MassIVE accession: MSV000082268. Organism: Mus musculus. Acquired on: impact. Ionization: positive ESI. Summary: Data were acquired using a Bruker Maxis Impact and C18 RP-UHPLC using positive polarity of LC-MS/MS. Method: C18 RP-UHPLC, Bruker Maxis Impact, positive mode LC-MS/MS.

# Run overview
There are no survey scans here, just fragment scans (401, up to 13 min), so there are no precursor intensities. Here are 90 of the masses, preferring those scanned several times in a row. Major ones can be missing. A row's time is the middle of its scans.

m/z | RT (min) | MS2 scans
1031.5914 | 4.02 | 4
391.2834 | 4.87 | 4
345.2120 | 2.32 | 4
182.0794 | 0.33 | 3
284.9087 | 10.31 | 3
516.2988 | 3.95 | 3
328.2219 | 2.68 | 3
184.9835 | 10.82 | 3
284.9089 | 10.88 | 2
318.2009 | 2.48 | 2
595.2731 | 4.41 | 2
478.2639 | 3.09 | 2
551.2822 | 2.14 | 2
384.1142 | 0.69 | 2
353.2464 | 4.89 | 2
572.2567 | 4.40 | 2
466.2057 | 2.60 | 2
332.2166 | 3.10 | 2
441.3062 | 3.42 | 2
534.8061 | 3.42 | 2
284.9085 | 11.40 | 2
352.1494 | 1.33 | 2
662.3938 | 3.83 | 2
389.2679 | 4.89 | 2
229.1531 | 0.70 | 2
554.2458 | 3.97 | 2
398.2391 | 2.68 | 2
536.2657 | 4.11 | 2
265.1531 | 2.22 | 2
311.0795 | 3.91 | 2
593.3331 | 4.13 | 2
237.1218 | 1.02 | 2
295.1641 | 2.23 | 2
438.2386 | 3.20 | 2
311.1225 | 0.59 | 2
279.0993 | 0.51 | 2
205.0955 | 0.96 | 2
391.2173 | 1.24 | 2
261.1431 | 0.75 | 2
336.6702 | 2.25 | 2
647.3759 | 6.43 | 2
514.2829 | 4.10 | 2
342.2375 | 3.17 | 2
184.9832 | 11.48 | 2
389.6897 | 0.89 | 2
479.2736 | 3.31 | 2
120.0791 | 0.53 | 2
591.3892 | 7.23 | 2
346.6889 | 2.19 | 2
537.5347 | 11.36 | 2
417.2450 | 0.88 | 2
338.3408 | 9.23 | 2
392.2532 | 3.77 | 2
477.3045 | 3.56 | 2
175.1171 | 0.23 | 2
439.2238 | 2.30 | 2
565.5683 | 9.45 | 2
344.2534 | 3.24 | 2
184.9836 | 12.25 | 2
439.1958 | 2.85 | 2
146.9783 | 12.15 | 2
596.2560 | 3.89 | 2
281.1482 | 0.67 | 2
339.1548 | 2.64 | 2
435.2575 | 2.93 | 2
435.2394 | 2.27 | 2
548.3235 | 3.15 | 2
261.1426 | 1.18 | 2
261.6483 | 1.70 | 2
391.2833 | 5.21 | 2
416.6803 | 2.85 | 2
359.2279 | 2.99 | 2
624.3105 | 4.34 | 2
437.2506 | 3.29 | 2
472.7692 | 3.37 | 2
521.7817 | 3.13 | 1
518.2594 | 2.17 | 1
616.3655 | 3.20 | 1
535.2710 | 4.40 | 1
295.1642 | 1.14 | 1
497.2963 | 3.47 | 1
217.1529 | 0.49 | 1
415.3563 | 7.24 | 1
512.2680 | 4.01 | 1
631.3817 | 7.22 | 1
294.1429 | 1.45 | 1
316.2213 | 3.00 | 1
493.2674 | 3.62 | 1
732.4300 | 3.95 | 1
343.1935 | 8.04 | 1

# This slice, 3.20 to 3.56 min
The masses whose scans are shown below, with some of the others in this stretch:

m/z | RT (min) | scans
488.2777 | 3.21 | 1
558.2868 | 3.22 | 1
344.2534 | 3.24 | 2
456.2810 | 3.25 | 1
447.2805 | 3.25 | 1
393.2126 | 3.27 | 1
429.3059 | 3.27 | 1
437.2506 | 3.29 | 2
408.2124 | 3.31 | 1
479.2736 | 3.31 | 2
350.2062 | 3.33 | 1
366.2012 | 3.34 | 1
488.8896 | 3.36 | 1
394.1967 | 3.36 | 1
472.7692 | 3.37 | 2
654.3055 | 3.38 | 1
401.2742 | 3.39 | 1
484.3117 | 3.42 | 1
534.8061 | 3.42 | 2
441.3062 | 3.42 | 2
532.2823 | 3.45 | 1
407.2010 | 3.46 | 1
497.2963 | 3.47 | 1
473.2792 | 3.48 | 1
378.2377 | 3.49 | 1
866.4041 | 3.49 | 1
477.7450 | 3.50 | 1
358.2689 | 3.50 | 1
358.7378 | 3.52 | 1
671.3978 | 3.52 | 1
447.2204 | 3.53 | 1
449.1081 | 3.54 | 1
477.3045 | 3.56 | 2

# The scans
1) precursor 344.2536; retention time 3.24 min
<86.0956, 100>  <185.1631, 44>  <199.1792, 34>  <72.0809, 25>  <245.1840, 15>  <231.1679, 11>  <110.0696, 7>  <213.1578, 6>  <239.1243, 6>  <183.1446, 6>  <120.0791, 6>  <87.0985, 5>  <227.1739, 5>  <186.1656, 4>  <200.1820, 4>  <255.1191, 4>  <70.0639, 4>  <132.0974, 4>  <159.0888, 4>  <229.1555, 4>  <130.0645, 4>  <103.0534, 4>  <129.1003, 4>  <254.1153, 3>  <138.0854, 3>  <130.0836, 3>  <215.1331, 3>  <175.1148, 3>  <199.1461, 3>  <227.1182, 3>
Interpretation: C17H34N3O4+; most likely C17H33N3O4 as [M+H]+. No structure assigned. (p = 0.95). Likely class: Polypeptides.
Fragment ions:
72.0809 C4H10N+
86.0956 C5H12N+
110.0696 C5H8N3+
185.1631 C10H21N2O+
199.1792 C11H23N2O+
213.1578 C11H21N2O2+
227.1739 C12H23N2O2+
231.1679 C11H23N2O3+
245.1840 C12H25N2O3+ (C5H9NO lost)
Possible structures for C17H33N3O4 [M+H]+ (probability):
Val-Ile-Ile, CCC(C)C(NC(=O)C(NC(=O)C(N)C(C)C)C(C)CC)C(=O)O: 6%
Val-Ile-Leu, CCC(C)C(NC(=O)C(N)C(C)C)C(=O)NC(CC(C)C)C(=O)O: 4%
Val-Leu-Ile, CCC(C)C(NC(=O)C(CC(C)C)NC(=O)C(N)C(C)C)C(=O)O: 3%
none of these: 87%

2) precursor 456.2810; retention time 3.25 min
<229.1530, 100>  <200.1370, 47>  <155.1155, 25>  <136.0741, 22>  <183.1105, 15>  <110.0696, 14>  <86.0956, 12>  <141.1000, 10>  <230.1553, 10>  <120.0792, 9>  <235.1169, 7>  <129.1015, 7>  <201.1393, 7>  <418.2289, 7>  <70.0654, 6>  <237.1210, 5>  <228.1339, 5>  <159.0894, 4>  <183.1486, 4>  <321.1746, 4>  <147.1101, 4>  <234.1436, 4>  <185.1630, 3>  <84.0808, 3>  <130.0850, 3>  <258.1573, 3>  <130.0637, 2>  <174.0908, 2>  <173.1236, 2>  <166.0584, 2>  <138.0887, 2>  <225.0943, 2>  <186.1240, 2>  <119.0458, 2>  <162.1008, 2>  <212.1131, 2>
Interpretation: C21H38N5O6+; most likely C21H37N5O6 as [M+H]+. No structure assigned. (p = 0.87).
Fragment ions:
70.0654 C4H8N+
86.0956 C5H12N+
110.0696 C5H8N3+
129.1015 C6H13N2O+
141.1000 C7H13N2O+
155.1155 C8H15N2O+
159.0894 C10H11N2+
183.1105 C9H15N2O2+
183.1486 C10H19N2O+
200.1370 C9H18N3O2+
229.1530 C11H21N2O3+
237.1210 C12H17N2O3+

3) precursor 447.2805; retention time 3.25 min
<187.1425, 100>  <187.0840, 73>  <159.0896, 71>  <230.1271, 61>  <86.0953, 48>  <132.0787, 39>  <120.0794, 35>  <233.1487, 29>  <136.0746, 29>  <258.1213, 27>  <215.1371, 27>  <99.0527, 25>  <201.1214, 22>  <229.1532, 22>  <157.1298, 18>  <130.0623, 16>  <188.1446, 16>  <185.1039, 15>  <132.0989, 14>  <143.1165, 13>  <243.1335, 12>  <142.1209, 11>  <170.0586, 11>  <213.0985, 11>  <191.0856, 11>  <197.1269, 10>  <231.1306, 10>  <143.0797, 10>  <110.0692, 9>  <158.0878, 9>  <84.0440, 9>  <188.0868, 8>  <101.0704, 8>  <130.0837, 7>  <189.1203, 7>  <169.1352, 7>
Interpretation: C20H39N4O7+; most likely C20H38N4O7 as [M+H]+. No structure assigned. A better scan would help confirm this. (p = 0.90).
Fragment ions:
84.0440 C4H6NO+
86.0953 C5H12N+
99.0527 C4H7N2O+
101.0704 C4H9N2O+
110.0692 C5H8N3+
130.0623 C9H8N+
132.0787 C9H10N+
142.1209 C8H16NO+
143.0797 C6H11N2O2+
143.1165 C7H15N2O+
159.0896 C10H11N2+
170.0586 C11H8NO+
185.1039 C12H13N2+
187.0840 C11H11N2O+
187.1425 C9H19N2O2+
189.1203 C8H17N2O3+
197.1269 C10H17N2O2+
201.1214 C9H17N2O3+
213.0985 C13H13N2O+
215.1371 C10H19N2O3+
229.1532 C11H21N2O3+
230.1271 C13H16N3O+

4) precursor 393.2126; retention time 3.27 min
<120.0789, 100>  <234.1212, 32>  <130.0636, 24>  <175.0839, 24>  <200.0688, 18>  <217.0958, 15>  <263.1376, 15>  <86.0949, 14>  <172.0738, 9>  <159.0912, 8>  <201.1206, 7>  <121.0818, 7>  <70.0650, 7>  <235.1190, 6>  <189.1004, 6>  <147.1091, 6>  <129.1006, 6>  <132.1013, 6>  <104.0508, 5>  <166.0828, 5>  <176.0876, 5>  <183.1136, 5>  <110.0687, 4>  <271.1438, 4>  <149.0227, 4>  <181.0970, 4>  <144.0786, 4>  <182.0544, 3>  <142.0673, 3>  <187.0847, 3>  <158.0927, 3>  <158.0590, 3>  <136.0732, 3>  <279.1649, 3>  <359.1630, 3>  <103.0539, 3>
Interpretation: C19H29N4O5+; most likely C19H28N4O5 as [M+H]+. No structure assigned. (p = 0.97). Likely class: Polypeptides.
Fragment ions:
70.0650 C4H8N+
86.0949 C5H12N+
110.0687 C5H8N3+
129.1006 C6H13N2O+
130.0636 C9H8N+
132.1013 C6H14NO2+
159.0912 C10H11N2+
172.0738 C11H10NO+
175.0839 C10H11N2O+
183.1136 C14H15+
189.1004 C11H13N2O+
200.0688 C12H10NO2+
201.1206 C9H17N2O3+
217.0958 C12H13N2O2+
234.1212 C12H16N3O2+
263.1376 C14H19N2O3+

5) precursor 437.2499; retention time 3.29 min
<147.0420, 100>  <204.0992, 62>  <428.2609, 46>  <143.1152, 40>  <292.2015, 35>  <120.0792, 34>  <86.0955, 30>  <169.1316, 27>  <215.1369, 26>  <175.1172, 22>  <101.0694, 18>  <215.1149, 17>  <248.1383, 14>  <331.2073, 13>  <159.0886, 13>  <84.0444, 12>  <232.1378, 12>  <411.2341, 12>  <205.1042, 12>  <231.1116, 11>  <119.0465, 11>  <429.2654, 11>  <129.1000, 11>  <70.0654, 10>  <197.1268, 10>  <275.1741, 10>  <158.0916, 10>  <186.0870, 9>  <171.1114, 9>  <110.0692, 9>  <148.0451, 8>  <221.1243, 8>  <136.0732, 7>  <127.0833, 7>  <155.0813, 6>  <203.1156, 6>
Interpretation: Best ion formula, uncertain: C20H33N6O5+. The call may need more than this one scan. (p = 0.50).
Fragment ions:
70.0654 C4H8N+
84.0444 C4H6NO+
86.0955 C5H12N+
101.0694 C4H9N2O+
110.0692 C5H8N3+
129.1000 C6H13N2O+
147.0420 C9H7O2+
155.0813 C7H11N2O2+
158.0916 C6H12N3O2+
159.0886 C10H11N2+
169.1316 C9H17N2O+
171.1114 C8H15N2O2+
175.1172 C6H15N4O2+
197.1268 C10H17N2O2+
203.1156 C12H15N2O+
204.0992 C12H14NO2+
215.1149 C13H15N2O+
215.1369 C10H19N2O3+
231.1116 C13H15N2O2+
232.1378 C8H18N5O3+
275.1741 C16H23N2O2+
292.2015 C16H26N3O2+
411.2341 C18H31N6O5+ (C2H2 lost)

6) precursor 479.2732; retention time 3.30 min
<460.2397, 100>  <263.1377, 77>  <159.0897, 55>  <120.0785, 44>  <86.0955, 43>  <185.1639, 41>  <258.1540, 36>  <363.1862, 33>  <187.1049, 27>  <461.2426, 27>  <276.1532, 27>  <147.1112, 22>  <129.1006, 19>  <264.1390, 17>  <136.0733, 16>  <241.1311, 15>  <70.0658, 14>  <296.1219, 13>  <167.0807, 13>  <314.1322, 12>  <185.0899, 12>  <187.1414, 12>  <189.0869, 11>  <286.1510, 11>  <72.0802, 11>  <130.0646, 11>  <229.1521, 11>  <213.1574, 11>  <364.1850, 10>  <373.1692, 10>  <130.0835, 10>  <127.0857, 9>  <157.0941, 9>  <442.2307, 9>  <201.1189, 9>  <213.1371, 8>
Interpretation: By mass alone: 86.0955 C5H12N+, 72.0802 C4H10N+, 70.0658 C4H8N+. Often a marker: 86.0955 (leucine or isoleucine immonium); isomers are possible.

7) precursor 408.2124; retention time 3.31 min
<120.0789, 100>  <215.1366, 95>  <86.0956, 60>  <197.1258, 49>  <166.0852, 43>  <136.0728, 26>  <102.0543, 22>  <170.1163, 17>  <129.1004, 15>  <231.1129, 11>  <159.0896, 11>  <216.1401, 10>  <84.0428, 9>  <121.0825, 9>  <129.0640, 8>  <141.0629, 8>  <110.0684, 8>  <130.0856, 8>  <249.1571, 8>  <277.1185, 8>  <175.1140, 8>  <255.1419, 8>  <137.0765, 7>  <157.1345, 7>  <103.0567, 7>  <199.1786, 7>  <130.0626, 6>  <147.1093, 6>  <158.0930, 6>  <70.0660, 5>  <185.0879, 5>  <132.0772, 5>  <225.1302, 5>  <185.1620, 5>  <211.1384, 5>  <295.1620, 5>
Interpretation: Tentatively Glu-Leu-Phe, CC(C)CC(NC(=O)C(N)CCC(=O)O)C(=O)NC(Cc1ccccc1)C(=O)O or a related isomer (C20H29N3O6, [M+H]+). (p = 0.57). Likely class: Polypeptides.
Fragment ions:
70.0660 C4H8N+
84.0428 C4H6NO+
86.0956 C5H12N+
102.0543 C4H8NO2+
129.0640 C5H9N2O2+
129.1004 C6H13N2O+
130.0626 C9H8N+
130.0856 C6H12NO2+
141.0629 C6H9N2O2+
159.0896 C10H11N2+
166.0852 C9H12NO2+
170.1163 C9H16NO2+
185.1620 C10H21N2O+
197.1258 C10H17N2O2+
199.1786 C11H23N2O+
215.1366 C10H19N2O3+
225.1302 C9H21O6+
249.1571 C14H21N2O2+
277.1185 C19H17O2+
295.1620 C15H23N2O4+

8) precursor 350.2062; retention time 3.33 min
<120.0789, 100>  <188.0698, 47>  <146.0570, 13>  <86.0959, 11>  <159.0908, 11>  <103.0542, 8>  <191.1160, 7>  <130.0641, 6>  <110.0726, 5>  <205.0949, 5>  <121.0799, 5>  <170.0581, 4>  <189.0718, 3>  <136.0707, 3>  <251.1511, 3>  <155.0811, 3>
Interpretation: Tentatively Ala-Phe-Leu, CC(C)CC(NC(=O)C(Cc1ccccc1)NC(=O)C(C)N)C(=O)O or a related isomer (C18H27N3O4, [M+H]+). (p = 0.52).
Fragment ions:
86.0959 C5H12N+
103.0542 C8H7+
130.0641 C9H8N+
146.0570 C9H8NO+
159.0908 C10H11N2+
170.0581 C11H8NO+
188.0698 C11H10NO2+
191.1160 C11H15N2O+
205.0949 C11H13N2O2+
Possible structures for C18H27N3O4 [M+H]+ (probability):
Ala-Phe-Leu, CC(C)CC(NC(=O)C(Cc1ccccc1)NC(=O)C(C)N)C(=O)O: 6%
Ala-Phe-Ile, CCC(C)C(NC(=O)C(Cc1ccccc1)NC(=O)C(C)N)C(=O)O: 4%
none of these: 90%

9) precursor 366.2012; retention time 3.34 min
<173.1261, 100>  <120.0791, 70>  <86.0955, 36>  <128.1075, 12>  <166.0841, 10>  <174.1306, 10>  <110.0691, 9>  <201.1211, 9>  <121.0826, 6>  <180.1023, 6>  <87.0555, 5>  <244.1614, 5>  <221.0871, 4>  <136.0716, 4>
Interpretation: Tentatively Ser-Leu-Phe, CC(C)CC(NC(=O)C(N)CO)C(=O)NC(Cc1ccccc1)C(=O)O or a related isomer (C18H27N3O5, [M+H]+). (p = 0.53). Likely class: Polypeptides.
Fragment ions:
86.0955 C5H12N+
87.0555 C3H7N2O+
110.0691 C5H8N3+
166.0841 C9H12NO2+
173.1261 C8H17N2O2+
201.1211 C9H17N2O3+
244.1614 C11H22N3O3+
Possible structures for C18H27N3O5 [M+H]+ (probability):
Ser-Leu-Phe, CC(C)CC(NC(=O)C(N)CO)C(=O)NC(Cc1ccccc1)C(=O)O: 26%
Ser-Ile-Phe, CCC(C)C(NC(=O)C(N)CO)C(=O)NC(Cc1ccccc1)C(=O)O: 7%
none of these: 67%

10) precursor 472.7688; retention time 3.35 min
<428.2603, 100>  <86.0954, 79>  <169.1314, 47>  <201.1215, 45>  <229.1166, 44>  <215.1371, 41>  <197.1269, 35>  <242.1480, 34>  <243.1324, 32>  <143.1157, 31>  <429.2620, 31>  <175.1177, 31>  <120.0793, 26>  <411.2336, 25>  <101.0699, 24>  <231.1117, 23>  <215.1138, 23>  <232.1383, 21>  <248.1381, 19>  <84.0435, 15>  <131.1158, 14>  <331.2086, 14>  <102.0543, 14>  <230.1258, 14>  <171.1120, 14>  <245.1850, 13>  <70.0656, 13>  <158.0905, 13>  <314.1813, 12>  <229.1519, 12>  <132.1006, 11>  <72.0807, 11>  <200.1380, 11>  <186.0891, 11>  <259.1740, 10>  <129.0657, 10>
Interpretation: By mass alone: 102.0543 C4H8NO2+, 101.0699 C4H9N2O+, 86.0954 C5H12N+, 72.0807 C4H10N+, 70.0656 C4H8N+. Often a marker: 86.0954 (leucine or isoleucine immonium); isomers are possible.

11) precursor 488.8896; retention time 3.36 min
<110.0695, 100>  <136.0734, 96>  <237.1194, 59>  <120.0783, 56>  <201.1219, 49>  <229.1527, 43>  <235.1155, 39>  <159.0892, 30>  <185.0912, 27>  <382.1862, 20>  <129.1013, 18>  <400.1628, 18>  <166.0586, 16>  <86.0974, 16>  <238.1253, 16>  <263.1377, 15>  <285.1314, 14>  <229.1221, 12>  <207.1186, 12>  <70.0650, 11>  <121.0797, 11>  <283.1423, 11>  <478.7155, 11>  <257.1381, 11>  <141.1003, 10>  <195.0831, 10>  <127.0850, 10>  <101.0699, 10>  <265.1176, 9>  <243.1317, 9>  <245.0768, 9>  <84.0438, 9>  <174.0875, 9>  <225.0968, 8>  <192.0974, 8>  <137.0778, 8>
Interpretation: By mass alone: 101.0699 C4H9N2O+, 84.0438 C4H6NO+, 70.0650 C4H8N+.

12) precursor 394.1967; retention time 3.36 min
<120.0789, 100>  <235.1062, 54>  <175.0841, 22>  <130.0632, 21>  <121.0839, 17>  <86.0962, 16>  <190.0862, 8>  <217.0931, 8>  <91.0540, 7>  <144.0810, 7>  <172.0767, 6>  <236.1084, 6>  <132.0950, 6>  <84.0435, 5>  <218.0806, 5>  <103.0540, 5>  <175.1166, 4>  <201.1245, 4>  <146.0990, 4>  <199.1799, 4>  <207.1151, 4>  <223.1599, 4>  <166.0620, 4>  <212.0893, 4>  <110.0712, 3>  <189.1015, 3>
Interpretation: C19H28N3O6+; most likely C19H27N3O6 as [M+H]+. No structure assigned. (p = 0.95). Likely class: Polypeptides.
Fragment ions:
84.0435 C4H6NO+
86.0962 C5H12N+
91.0540 C7H7+
103.0540 C8H7+
130.0632 C9H8N+
144.0810 C10H10N+
175.0841 C10H11N2O+
190.0862 C11H12NO2+
199.1799 C11H23N2O+
201.1245 C14H17O+
207.1151 C16H15+
217.0931 C12H13N2O2+
218.0806 C12H12NO3+
235.1062 C12H15N2O3+

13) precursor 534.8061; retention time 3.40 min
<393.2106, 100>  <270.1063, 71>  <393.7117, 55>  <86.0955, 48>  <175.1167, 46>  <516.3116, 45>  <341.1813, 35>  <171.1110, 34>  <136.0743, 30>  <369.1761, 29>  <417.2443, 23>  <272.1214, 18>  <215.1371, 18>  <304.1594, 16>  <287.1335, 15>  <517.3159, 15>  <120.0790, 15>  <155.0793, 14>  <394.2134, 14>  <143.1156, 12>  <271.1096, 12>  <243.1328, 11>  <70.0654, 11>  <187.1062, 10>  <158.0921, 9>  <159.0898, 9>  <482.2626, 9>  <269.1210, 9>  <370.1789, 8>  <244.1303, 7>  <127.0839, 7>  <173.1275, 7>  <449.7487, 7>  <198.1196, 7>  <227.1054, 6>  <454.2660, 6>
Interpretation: By mass alone: 86.0955 C5H12N+, 70.0654 C4H8N+. Often a marker: 86.0955 (leucine or isoleucine immonium); isomers are possible.

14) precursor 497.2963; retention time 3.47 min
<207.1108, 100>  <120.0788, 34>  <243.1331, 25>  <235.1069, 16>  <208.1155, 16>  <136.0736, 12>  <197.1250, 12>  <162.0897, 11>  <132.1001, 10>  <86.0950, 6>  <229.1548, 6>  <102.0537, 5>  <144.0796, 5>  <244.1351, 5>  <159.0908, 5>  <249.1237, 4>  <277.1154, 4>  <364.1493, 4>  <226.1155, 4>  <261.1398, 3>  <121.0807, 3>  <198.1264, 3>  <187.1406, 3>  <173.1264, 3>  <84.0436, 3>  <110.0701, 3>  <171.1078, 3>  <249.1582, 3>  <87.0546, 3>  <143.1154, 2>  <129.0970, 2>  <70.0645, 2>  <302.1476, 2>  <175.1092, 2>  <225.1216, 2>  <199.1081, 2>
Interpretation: By mass alone: 102.0537 C4H8NO2+, 86.0950 C5H12N+.

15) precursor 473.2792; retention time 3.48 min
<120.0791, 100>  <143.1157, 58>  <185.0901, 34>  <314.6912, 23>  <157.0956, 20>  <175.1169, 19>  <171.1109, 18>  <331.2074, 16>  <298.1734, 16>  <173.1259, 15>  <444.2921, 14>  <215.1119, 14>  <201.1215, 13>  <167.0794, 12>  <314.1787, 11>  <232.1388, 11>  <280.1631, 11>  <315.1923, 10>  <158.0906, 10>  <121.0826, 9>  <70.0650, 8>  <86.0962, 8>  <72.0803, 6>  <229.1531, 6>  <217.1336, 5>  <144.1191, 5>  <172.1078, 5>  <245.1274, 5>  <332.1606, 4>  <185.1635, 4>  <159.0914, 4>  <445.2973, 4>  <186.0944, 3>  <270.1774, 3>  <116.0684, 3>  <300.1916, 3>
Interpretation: C22H41N4O5S+; most likely C22H40N4O5S as [M+H]+. No structure assigned. A better scan would help confirm this. (p = 0.78).
Fragment ions:
70.0650 C4H8N+
72.0803 C4H10N+
86.0962 C5H12N+
143.1157 C7H15N2O+
157.0956 C7H13N2O2+
158.0906 C6H12N3O2+
167.0794 C8H11N2O2+
171.1109 C8H15N2O2+
173.1259 C8H17N2O2+
175.1169 C6H15N4O2+
185.0901 C8H13N2O3+
201.1215 C9H17N2O3+
215.1119 C8H15N4O3+
217.1336 C10H21N2OS+
229.1531 C11H21N2O3+
332.1606 C14H26N3O4S+

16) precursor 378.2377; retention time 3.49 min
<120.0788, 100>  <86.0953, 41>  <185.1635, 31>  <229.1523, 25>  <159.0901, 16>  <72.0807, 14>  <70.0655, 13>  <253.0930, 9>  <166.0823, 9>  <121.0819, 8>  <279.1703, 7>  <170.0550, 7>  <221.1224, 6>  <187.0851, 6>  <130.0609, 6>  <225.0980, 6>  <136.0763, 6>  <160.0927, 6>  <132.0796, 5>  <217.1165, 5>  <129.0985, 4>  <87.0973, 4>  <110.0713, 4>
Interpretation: C20H32N3O4+; most likely C20H31N3O4 as [M+H]+. No structure assigned. (p = 0.93). Likely class: Polypeptides.
Fragment ions:
70.0655 C4H8N+
72.0807 C4H10N+
86.0953 C5H12N+
132.0796 C9H10N+
159.0901 C10H11N2+
166.0823 C4H12N3O4+
170.0550 C6H8N3O3+
185.1635 C10H21N2O+
187.0851 C11H11N2O+
217.1165 C9H17N2O4+
229.1523 C11H21N2O3+
Possible structures for C20H31N3O4 [M+H]+ (probability):
Val-Leu-Phe, CC(C)CC(NC(=O)C(N)C(C)C)C(=O)NC(Cc1ccccc1)C(=O)O: 19%
Val-Ile-Phe, CCC(C)C(NC(=O)C(N)C(C)C)C(=O)NC(Cc1ccccc1)C(=O)O: 8%
none of these: 73%

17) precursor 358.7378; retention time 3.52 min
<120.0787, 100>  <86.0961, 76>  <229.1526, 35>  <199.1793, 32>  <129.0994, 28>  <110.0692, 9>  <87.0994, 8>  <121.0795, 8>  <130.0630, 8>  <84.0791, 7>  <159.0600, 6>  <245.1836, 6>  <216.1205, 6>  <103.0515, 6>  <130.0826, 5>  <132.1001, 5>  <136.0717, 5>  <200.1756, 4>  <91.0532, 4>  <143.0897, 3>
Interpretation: By mass alone: 86.0961 C5H12N+, 84.0791 C5H10N+. Often a marker: 86.0961 (leucine or isoleucine immonium); isomers are possible.

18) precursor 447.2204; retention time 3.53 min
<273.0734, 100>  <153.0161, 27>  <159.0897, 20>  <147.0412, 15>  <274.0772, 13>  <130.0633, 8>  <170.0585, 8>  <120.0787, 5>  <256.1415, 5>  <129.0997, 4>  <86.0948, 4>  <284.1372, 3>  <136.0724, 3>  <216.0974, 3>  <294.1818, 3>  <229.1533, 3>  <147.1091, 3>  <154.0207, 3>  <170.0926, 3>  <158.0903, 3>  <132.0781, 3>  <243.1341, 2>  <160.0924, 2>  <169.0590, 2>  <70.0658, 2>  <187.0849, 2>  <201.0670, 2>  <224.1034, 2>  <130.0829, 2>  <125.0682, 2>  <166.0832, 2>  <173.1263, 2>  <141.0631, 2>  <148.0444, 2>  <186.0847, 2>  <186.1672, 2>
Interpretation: C22H31N4O6+; most likely C22H30N4O6 as [M+H]+. No structure assigned. A better scan would help confirm this. (p = 0.81).
Fragment ions:
130.0633 C9H8N+
153.0161 C7H5O4+
159.0897 C10H11N2+
170.0585 C11H8NO+
256.1415 C15H18N3O+
273.0734 C15H13O5+

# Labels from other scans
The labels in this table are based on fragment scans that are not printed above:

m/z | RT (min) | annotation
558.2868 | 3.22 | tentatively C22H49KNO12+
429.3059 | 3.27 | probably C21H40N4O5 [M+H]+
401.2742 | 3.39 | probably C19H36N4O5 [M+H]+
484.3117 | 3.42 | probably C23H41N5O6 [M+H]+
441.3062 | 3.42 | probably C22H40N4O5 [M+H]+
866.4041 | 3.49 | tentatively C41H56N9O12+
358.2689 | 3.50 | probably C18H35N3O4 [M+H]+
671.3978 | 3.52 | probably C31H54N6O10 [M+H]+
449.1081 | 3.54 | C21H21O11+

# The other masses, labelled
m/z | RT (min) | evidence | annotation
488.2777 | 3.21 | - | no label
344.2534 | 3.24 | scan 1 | probably C17H33N3O4 [M+H]+
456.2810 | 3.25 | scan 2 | probably C21H37N5O6 [M+H]+
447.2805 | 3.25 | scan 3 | probably C20H38N4O7 [M+H]+
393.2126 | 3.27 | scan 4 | probably C19H28N4O5 [M+H]+
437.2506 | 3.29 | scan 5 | tentatively C20H33N6O5+
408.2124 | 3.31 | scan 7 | tentatively Glu-Leu-Phe or an isomer, C20H29N3O6 [M+H]+
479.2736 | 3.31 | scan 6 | no label
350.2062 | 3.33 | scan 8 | tentatively Ala-Phe-Leu or an isomer, C18H27N3O4 [M+H]+
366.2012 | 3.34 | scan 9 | tentatively Ser-Leu-Phe or an isomer, C18H27N3O5 [M+H]+
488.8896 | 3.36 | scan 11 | no label
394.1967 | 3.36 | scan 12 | probably C19H27N3O6 [M+H]+
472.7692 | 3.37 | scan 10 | no label
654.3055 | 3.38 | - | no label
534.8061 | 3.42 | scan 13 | no label
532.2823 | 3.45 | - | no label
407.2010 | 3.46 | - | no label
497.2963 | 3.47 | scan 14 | no label
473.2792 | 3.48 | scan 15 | probably C22H40N4O5S [M+H]+
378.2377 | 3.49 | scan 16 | probably C20H31N3O4 [M+H]+
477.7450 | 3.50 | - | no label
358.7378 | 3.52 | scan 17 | no label
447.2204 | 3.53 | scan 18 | probably C22H30N4O6 [M+H]+
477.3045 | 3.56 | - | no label